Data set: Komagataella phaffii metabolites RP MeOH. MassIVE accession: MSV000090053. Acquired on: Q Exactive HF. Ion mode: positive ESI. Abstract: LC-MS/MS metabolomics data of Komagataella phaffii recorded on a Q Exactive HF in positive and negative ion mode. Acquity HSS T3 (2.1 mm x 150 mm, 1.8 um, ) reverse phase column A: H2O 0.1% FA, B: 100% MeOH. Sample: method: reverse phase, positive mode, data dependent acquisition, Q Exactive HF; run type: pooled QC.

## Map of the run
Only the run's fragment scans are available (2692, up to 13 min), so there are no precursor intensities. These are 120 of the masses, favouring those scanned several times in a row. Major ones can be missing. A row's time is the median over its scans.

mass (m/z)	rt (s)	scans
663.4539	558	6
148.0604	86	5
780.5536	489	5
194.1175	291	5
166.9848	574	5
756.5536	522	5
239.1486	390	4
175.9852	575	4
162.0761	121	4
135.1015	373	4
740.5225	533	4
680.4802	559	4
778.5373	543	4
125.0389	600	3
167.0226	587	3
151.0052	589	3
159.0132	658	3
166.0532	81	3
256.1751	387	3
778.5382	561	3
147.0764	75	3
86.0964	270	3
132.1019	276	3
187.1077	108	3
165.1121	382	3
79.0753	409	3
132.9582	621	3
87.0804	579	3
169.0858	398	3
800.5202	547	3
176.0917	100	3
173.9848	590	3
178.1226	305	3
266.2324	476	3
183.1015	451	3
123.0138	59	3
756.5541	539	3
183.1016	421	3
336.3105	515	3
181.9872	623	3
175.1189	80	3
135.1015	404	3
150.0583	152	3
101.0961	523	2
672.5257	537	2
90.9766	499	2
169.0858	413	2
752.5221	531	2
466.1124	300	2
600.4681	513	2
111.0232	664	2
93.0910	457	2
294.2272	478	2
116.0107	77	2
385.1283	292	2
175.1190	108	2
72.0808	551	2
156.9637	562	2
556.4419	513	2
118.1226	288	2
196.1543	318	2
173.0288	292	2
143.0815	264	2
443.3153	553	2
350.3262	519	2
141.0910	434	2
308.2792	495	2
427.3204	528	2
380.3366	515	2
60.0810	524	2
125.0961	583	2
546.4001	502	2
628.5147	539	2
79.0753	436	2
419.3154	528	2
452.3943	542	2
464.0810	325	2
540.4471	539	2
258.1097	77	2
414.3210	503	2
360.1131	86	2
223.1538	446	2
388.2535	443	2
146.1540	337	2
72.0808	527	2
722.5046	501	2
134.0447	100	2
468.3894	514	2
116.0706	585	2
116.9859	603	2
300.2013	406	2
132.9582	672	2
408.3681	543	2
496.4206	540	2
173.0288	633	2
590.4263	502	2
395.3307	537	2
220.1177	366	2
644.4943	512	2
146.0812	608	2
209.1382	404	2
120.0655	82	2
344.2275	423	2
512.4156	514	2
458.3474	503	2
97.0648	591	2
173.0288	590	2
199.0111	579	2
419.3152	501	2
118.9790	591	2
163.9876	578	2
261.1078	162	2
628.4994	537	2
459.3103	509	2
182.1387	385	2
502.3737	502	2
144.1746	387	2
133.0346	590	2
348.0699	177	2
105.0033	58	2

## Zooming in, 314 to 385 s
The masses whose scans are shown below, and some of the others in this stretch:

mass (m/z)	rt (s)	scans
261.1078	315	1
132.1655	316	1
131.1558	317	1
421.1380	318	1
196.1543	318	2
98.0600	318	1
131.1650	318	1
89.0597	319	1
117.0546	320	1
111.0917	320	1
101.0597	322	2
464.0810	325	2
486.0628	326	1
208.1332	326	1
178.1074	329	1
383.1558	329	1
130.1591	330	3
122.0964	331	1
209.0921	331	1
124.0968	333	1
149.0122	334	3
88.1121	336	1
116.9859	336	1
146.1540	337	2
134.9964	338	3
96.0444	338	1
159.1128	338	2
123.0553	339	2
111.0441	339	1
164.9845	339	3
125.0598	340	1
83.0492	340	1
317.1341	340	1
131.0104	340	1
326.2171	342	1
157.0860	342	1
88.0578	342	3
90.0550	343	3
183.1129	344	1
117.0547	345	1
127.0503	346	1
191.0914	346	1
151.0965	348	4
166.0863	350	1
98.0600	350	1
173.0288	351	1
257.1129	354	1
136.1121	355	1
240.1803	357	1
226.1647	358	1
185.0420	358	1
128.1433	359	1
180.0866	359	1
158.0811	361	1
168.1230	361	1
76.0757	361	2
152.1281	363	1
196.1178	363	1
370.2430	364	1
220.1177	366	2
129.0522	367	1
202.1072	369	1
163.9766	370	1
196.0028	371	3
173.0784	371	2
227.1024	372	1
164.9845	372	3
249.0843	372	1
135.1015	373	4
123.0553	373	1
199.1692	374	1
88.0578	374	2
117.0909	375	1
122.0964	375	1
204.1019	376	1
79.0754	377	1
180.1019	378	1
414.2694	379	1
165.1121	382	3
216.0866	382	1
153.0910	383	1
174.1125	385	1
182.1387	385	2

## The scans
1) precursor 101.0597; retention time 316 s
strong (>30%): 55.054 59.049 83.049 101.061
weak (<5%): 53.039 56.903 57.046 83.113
Likely formula C5H8O2 ([M+H]+, ion C5H9O2+). Confidence 0.96. Likely class: Lactones.
Fragment ions: 83.049 C5H7O+ loss of H2O; 59.049 C3H7O+ loss of C2H2O; 55.054 C4H7+ loss of CH2O2; 53.039 C4H5+ loss of CH4O2
Chance of each structure for C5H8O2 [M+H]+: 5-valerolactone, O=C1CCCCO1 (0.27); pent-2-enoic acid, CCC=CC(=O)O (0.09); 4-ethyloxetan-2-one, CCC1CC(=O)O1 (0.05); something else (0.59)

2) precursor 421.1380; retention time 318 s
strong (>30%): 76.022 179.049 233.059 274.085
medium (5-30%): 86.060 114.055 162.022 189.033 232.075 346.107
Likely formula C15H24N4O8S ([M+H]+, ion C15H25N4O8S+). Confidence 0.97. Likely class: Carboxylic acids and derivatives.
Fragment ions: 346.107 C13H20N3O6S+ loss of C2H5NO2; 274.085 C10H16N3O4S+; 233.059 C8H13N2O4S+; 232.075 C8H14N3O3S+; 162.022 C5H8NO3S+; 114.055 C5H8NO2+; 86.060 C4H8NO+; 76.022 C2H6NS+

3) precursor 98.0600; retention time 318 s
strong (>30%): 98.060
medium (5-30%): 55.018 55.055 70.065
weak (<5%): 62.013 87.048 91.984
Composition C5H8NO+; not identified further. Confidence 1.00.
Fragment ions: 98.060 C5H8NO+ (precursor); 70.065 C4H8N+ loss of CO; 55.055 C4H7+ loss of HNCO; 55.018 C3H3O+ loss of C2H5N

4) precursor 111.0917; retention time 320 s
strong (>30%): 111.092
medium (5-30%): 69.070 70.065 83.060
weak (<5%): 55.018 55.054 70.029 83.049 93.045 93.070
Composition C6H11N2+; not identified further. Confidence 1.00.
Fragment ions: 111.092 C6H11N2+ (precursor); 83.060 C4H7N2+ loss of C2H4; 70.065 C4H8N+ loss of C2H3N; 69.070 C5H9+ loss of CH2N2; 55.054 C4H7+ loss of C2H4N2

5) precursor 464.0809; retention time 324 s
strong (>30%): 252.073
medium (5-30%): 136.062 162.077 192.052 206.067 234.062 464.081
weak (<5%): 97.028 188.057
Level 2: 2-[[9-[(2S,3S,4R,5R)-3,4-dihydroxy-5-(phosphonooxymethyl)oxolan-2-yl]purin-6-yl]amino]butanedioic acid | C14H18N5O11P | [M+H]+ | OP(=O)(O)OCC1OC(n2cnc3c(NC(CC(=O)O)C(=O)O)ncnc32)C(O)C1O. (Nucleosides, nucleotides, and analogues / Purine nucleotides).
Fragment ions: 464.081 C14H19N5O11P+ (precursor); 252.073 C9H10N5O4+ (*n1cnc2c(NC(CC(=O)O)C(=O)O)ncnc21); 234.062 C9H8N5O3+; 206.067 C8H8N5O2+; 192.052 C7H6N5O2+; 188.057 C8H6N5O+; 162.077 C7H8N5+; 136.062 C5H6N5+ protonated adenine; 97.028 C5H5O2+

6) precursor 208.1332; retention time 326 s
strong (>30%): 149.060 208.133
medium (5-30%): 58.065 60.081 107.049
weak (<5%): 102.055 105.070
Composition C12H18NO2+; not identified further. Confidence 1.00.
Fragment ions: 208.133 C12H18NO2+ (precursor); 149.060 C9H9O2+ loss of C3H9N; 107.049 C7H7O+; 105.070 C8H9+; 102.055 C4H8NO2+; 60.081 C3H10N+; 58.065 C3H8N+

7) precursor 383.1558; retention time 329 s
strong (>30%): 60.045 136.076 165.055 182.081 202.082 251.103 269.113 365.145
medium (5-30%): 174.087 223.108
Likely formula C16H22N4O7 ([M+H]+, ion C16H23N4O7+). Confidence 1.00. Likely class: Polypeptides.
Fragment ions: 365.145 C16H21N4O6+ loss of H2O; 269.113 C12H17N2O5+; 251.103 C12H15N2O4+; 223.108 C11H15N2O3+; 202.082 C7H12N3O4+; 182.081 C9H12NO3+; 174.087 C6H12N3O3+; 165.055 C9H9O3+; 136.076 C8H10NO+; 60.045 C2H6NO+
Chance of each structure for C16H22N4O7 [M+H]+: NCC(=O)NCC(=O)NC(CO)C(=O)NC(Cc1ccc(O)cc1)C(=O)O (in silico) (0.22); something else (0.78)

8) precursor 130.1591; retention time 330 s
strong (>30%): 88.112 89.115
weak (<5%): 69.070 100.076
Composition C8H20N+; not identified further. Some main peaks are unassigned, so the spectrum may be mixed.

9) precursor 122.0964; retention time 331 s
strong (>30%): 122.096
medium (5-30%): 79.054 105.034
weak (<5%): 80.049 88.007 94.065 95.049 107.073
Composition C8H12N+; not identified further.

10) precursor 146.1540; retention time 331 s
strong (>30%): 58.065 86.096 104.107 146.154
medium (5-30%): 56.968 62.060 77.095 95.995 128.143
Likely formula C8H19NO ([M+H]+, ion C8H20NO+). Confidence 0.87. Likely class: Organonitrogen compounds.
Fragment ions: 146.154 C8H20NO+ (precursor); 128.143 C8H18N+ loss of H2O; 104.107 C5H14NO+ loss of C3H6; 86.096 C5H12N+ loss of C3H8O; 62.060 C2H8NO+ loss of C6H12; 58.065 C3H8N+ loss of C5H12O
Chance of each structure for C8H19NO [M+H]+: N-ethyl-N-propylpropan-1-amine oxide, CCC[N+]([O-])(CC)CCC (0.31); CCCC[N+](C)([O-])CCC (in silico) (0.06); something else (0.63)

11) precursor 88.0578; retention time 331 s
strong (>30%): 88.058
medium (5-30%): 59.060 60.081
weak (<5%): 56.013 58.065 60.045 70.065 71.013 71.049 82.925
No annotation.

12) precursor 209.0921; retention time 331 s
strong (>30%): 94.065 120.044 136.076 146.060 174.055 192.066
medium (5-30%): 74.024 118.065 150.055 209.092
C10H12N2O3, seen as [M+H]+. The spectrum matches Kynurenine, Nc1ccccc1C(=O)CC(N)C(=O)O (MSI level 2). (Organooxygen compounds).
Fragment ions: 209.092 C10H13N2O3+ (precursor); 192.066 C10H10NO3+ loss of NH3; 174.055 C10H8NO2+ loss of H2O + NH3; 150.055 C8H8NO2+ loss of C2H5NO; 146.060 C9H8NO+ loss of CH5NO2; 136.076 C8H10NO+ (*CC(=O)c1ccccc1N); 120.044 C7H6NO+ (*C(=O)c1ccccc1N); 118.065 C8H8N+ loss of C2H5NO3; 94.065 C6H8N+ (*c1ccccc1N); 74.024 C2H4NO2+

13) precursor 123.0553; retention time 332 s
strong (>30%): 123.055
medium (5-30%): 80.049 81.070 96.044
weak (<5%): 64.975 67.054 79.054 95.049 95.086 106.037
Likely formula C6H6N2O ([M+H]+, ion C6H7N2O+). Confidence 0.96. Likely class: Pyridines and derivatives.
Fragment ions: 123.055 C6H7N2O+ (precursor); 96.044 C5H6NO+ loss of HCN; 80.049 C5H6N+ loss of HNCO; 67.054 C5H7+ loss of CN2O
Chance of each structure for C6H6N2O [M+H]+: Nicotinamide, NC(=O)c1cccnc1 (0.39); something else (0.61)

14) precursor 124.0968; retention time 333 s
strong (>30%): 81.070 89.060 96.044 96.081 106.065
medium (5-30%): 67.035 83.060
Neutral losses: H2O + NH3 to 89.060.

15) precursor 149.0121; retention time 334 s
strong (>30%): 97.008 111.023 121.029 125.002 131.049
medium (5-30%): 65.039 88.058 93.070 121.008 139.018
No annotation.

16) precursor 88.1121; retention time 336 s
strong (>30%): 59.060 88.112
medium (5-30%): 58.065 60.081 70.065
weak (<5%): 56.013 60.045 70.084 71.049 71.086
Likely formula C5H13N ([M+H]+, ion C5H14N+).

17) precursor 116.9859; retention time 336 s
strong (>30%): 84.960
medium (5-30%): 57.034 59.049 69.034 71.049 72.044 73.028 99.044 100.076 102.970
Likely calcium adduct ion: CaC2H5O3+. Confidence 0.57.

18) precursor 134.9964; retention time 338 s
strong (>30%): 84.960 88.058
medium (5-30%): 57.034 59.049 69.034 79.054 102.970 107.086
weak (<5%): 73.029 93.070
Unknown.

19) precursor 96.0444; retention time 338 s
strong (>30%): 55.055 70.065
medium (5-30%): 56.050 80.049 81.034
Composition C5H6NO+; not identified further. Some main peaks are unassigned, so the spectrum may be mixed.

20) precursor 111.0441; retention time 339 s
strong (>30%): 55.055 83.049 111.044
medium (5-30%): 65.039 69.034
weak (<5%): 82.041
Composition C6H7O2+; not identified further. Confidence 1.00.
Fragment ions: 111.044 C6H7O2+ (precursor); 83.049 C5H7O+ loss of CO; 69.034 C4H5O+ loss of C2H2O; 65.039 C5H5+ loss of CH2O2; 55.055 C4H7+ loss of C2O2

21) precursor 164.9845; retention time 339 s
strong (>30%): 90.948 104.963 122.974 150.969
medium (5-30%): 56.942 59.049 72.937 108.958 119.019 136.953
Likely iron adduct ion: FeC3H9O4+. Confidence 0.97.

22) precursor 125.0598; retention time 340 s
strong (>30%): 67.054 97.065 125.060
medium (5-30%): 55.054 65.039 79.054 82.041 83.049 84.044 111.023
Likely formula C7H8O2 ([M+H]+, ion C7H9O2+). Confidence 0.75.
Fragment ions: 125.060 C7H9O2+ (precursor); 97.065 C6H9O+ loss of CO; 83.049 C5H7O+ loss of C2H2O; 79.054 C6H7+ loss of CH2O2; 67.054 C5H7+ loss of C2H2O2; 65.039 C5H5+ loss of C2H4O2; 55.054 C4H7+ loss of C3H2O2

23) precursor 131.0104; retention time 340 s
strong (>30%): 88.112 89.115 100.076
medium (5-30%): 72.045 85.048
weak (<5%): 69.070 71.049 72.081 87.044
Not annotated.

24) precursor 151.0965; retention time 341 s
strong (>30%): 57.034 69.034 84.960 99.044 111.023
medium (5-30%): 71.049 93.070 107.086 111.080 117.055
Likely formula C6H14O4 ([M+H]+, ion C6H15O4+). Some main peaks are unassigned, so the spectrum may be mixed.

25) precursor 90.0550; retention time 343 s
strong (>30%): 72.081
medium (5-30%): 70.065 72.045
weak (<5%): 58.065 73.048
Composition C3H8NO2+; not identified further.

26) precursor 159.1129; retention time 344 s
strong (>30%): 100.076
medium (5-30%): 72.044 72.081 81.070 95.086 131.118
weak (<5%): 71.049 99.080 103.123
Likely formula C7H14N2O2 ([M+H]+, ion C7H15N2O2+). Confidence 0.83.
Fragment ions: 131.118 C6H15N2O+ loss of CO; 103.123 C5H15N2+ loss of C2O2; 100.076 C5H10NO+ loss of C2H5NO; 81.070 C6H9+ loss of CH6N2O2; 72.081 C4H10N+ loss of C3H5NO2; 72.044 C3H6NO+ loss of C4H9NO
Chance of each structure for C7H14N2O2 [M+H]+: N-[3-[formyl(methyl)amino]propyl]-N-methylformamide, CN(C=O)CCCN(C)C=O (0.13); N-(4-formamidobutyl)acetamide, CC(=O)NCCCCNC=O (in silico) (0.06); something else (0.81)

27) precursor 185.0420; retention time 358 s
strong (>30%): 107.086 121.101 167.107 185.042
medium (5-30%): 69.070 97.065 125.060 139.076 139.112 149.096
Composition C6H10NaO5+; not identified further. This ion alone may not settle the call. Some main peaks are unassigned, so the spectrum may be mixed.

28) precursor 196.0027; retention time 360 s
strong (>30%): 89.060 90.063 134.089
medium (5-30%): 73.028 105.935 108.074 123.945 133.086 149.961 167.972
Reads as inorganic or metal-containing ion. A better scan would help confirm this. Confidence 0.78.

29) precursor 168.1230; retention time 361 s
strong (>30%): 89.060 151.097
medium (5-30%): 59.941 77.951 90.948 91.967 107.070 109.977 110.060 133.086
Tentatively Triethylene glycol, OCCOCCOCCO (C6H14O4, [M+NH4]+). Confidence 0.52. Likely class: Organooxygen compounds.
Fragment ions: 151.097 C6H15O4+ loss of NH3; 133.086 C6H13O3+ loss of H2O + NH3; 107.070 C4H11O3+ loss of C2H7NO; 89.060 C4H9O2+
Chance of each structure for C6H14O4 [M+NH4]+: Triethylene glycol, OCCOCCOCCO (0.52); something else (0.48)

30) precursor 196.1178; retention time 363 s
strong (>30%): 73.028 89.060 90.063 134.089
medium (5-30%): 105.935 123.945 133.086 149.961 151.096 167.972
Likely formula C7H14O5 ([M+NH4]+, ion C7H18NO5+). Some main peaks are unassigned, so the spectrum may be mixed.

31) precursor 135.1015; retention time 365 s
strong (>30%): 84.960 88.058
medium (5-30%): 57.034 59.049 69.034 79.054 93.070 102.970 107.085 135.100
Likely formula C6H14O3 ([M+H]+, ion C6H15O3+).

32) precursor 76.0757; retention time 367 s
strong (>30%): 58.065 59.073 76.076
[M+H]+ of C3H9NO; probably Trimethylamine N-oxide, C[N+](C)(C)[O-] or a near isomer. Confidence 0.83. Likely class: Organonitrogen compounds.
Fragment ions: 76.076 C3H10NO+ (precursor); 58.065 C3H8N+ loss of H2O
Chance of each structure for C3H9NO [M+H]+: Trimethylamine N-oxide, C[N+](C)(C)[O-] (0.45); something else (0.55)

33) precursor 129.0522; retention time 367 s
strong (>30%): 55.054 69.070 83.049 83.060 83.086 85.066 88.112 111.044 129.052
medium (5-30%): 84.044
Ion formula probably C4H10NaO3+.

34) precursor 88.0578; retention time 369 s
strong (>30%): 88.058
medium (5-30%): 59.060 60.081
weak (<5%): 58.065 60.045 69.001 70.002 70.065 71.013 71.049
No confident match or formula.

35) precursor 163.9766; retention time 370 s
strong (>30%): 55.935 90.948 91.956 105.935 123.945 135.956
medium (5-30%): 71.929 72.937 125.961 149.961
Reads as inorganic or metal-containing ion. Confidence 0.80.

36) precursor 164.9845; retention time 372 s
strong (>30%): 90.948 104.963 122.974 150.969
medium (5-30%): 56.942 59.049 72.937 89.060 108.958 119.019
Likely iron adduct ion: FeC3H9O4+. Confidence 0.97.

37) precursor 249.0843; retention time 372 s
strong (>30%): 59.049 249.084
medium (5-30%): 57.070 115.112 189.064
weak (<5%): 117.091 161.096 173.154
Ion formula probably C10H14N2NaO4+. Confidence 0.65.
Fragment ions: 249.084 C10H14N2NaO4+ (precursor); 189.064 C8H10N2NaO2+ loss of C2H4O2; 117.091 C6H13O2+; 59.049 C3H7O+; 57.070 C4H9+

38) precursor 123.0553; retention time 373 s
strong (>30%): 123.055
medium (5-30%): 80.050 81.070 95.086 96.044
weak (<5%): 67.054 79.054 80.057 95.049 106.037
[M+H]+ of C6H6N2O; a weak lead is Nicotinamide, NC(=O)c1cccnc1 or something close to it. Confidence 0.64. Likely class: Pyridines and derivatives.
Fragment ions: 123.055 C6H7N2O+ (precursor); 96.044 C5H6NO+ loss of HCN; 80.050 C5H6N+ loss of HNCO; 67.054 C5H7+ loss of CN2O
Chance of each structure for C6H6N2O [M+H]+: Nicotinamide, NC(=O)c1cccnc1 (0.39); something else (0.61)

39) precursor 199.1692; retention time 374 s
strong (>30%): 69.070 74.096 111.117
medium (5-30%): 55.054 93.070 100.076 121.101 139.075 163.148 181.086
Likely formula C12H22O2 ([M+H]+, ion C12H23O2+). Confidence 0.85.
Fragment ions: 163.148 C12H19+ loss of 2 H2O; 121.101 C9H13+; 111.117 C8H15+ loss of C4H8O2; 93.070 C7H9+; 69.070 C5H9+; 55.054 C4H7+

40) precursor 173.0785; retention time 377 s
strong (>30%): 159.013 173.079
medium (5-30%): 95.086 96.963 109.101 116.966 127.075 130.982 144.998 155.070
Ion formula probably C6H14NaO4+. Some main peaks are unassigned, so the spectrum may be mixed.

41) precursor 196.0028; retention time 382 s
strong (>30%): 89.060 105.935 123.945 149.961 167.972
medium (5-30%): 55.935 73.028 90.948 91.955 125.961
Reads as inorganic or metal-containing ion. Confidence 0.80.

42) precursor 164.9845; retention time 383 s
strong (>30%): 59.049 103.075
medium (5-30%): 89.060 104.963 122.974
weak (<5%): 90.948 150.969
Likely iron adduct ion: FeC3H9O4+. A better scan would help confirm this. Confidence 0.95.

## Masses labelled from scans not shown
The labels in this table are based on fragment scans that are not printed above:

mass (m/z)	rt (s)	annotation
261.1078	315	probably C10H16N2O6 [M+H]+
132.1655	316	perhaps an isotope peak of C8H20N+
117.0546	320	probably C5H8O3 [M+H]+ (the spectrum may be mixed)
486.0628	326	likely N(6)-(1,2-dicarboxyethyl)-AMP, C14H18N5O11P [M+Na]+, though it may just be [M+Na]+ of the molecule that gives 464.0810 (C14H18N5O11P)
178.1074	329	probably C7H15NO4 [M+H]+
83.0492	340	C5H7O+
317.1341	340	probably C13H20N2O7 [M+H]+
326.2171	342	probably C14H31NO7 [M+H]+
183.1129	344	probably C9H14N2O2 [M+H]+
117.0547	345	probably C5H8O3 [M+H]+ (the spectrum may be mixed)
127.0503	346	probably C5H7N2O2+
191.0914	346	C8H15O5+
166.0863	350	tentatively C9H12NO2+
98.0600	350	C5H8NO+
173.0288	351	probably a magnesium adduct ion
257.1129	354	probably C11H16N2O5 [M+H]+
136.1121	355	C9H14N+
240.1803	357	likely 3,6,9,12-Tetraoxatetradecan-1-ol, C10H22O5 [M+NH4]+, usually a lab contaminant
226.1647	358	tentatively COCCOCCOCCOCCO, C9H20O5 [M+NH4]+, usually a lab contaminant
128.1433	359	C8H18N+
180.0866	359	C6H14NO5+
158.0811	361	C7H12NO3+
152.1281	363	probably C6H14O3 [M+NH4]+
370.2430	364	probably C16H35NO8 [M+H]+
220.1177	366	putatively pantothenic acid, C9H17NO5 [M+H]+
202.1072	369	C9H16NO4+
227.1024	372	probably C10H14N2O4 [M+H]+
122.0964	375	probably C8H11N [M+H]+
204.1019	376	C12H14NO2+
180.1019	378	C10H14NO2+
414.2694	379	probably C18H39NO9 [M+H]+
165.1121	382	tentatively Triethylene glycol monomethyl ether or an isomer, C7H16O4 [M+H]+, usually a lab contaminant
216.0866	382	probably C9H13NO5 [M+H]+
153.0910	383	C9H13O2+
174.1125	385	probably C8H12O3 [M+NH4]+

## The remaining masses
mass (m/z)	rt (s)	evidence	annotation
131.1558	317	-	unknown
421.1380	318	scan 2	probably C15H24N4O8S [M+H]+
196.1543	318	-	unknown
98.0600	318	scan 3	C5H8NO+
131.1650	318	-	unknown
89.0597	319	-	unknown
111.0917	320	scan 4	C6H11N2+
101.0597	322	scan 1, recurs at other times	probably C5H8O2 [M+H]+ (perhaps background, or a peak's tail)
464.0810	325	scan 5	putatively 2-[[9-[(2S,3S,4R,5R)-3,4-dihydroxy-5-(phosphonooxymethyl)oxolan-2-yl]purin-6-yl]amino]butanedioic acid, C14H18N5O11P [M+H]+
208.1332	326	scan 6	C12H18NO2+
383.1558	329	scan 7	probably C16H22N4O7 [M+H]+
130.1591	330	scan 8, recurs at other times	probably C8H20N+ (the spectrum may be mixed) (perhaps background, or a peak's tail)
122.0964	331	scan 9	probably C8H12N+
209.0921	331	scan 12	putatively Kynurenine, C10H12N2O3 [M+H]+
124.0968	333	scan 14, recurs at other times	unknown (perhaps background, or a peak's tail)
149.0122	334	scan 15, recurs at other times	unknown (perhaps background, or a peak's tail)
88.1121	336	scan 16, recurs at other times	probably C5H13N [M+H]+ (perhaps background, or a peak's tail)
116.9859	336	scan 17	probably a calcium adduct ion
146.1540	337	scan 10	probably C8H19NO [M+H]+
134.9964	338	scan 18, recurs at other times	unknown (perhaps background, or a peak's tail)
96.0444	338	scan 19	probably C5H6NO+ (the spectrum may be mixed)
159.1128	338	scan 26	probably C7H14N2O2 [M+H]+
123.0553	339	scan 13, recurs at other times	probably C6H6N2O [M+H]+ (perhaps background, or a peak's tail)
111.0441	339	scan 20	C6H7O2+
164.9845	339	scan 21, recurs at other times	probably an iron adduct ion (perhaps background, or a peak's tail)
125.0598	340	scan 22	probably C7H8O2 [M+H]+
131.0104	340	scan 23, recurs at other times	unknown (perhaps background, or a peak's tail)
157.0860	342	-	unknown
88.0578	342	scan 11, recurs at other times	unknown (perhaps background, or a peak's tail)
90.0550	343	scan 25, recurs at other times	probably C3H8NO2+ (perhaps background, or a peak's tail)
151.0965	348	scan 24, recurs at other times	probably C6H14O4 [M+H]+ (the spectrum may be mixed) (perhaps background, or a peak's tail)
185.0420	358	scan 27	probably C6H10NaO5+ (the spectrum may be mixed)
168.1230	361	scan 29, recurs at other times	tentatively Triethylene glycol, C6H14O4 [M+NH4]+, usually a lab contaminant (perhaps background, or a peak's tail)
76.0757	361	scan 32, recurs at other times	likely Trimethylamine N-oxide or an isomer, C3H9NO [M+H]+ (perhaps background, or a peak's tail)
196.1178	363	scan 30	probably C7H14O5 [M+NH4]+ (the spectrum may be mixed)
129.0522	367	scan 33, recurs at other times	tentatively C4H10NaO3+ (perhaps background, or a peak's tail)
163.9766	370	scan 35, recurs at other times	probably an inorganic or metal-containing ion (perhaps background, or a peak's tail)
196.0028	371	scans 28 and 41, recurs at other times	probably an inorganic or metal-containing ion (perhaps background, or a peak's tail)
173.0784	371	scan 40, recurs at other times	tentatively C6H14NaO4+ (the spectrum may be mixed) (perhaps background, or a peak's tail)
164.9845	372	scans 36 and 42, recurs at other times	probably an iron adduct ion (perhaps background, or a peak's tail)
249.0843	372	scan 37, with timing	probably [M+Na]+ of the molecule that gives 227.1024 (C10H14N2O4)
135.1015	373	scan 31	probably C6H14O3 [M+H]+
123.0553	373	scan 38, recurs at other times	tentatively Nicotinamide or an isomer, C6H6N2O [M+H]+ (perhaps background, or a peak's tail)
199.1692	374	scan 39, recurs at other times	probably C12H22O2 [M+H]+ (perhaps background, or a peak's tail)
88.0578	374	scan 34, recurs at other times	unknown (perhaps background, or a peak's tail)
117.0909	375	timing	probably [M+H-H2O]+ of the molecule that gives 135.1015 (C6H14O3)
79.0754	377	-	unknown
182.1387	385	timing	probably [M+NH4]+ of the molecule that gives 165.1121 (tentatively Triethylene glycol monomethyl ether or an isomer), usually a lab contaminant

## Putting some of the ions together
- At 372 s, 2 masses probably come from one molecule, C10H14N2O4: 227.1024 [M+H]+ and 249.0843 [M+Na]+.
- At 373 s, 2 masses probably come from one molecule, C6H14O3: 135.1015 [M+H]+ and 117.0909 [M+H-H2O]+.
- At 382 s, 2 masses probably come from one molecule, tentatively Triethylene glycol monomethyl ether or an isomer (C7H16O4), usually a lab contaminant: 165.1121 [M+H]+ and 182.1387 [M+NH4]+.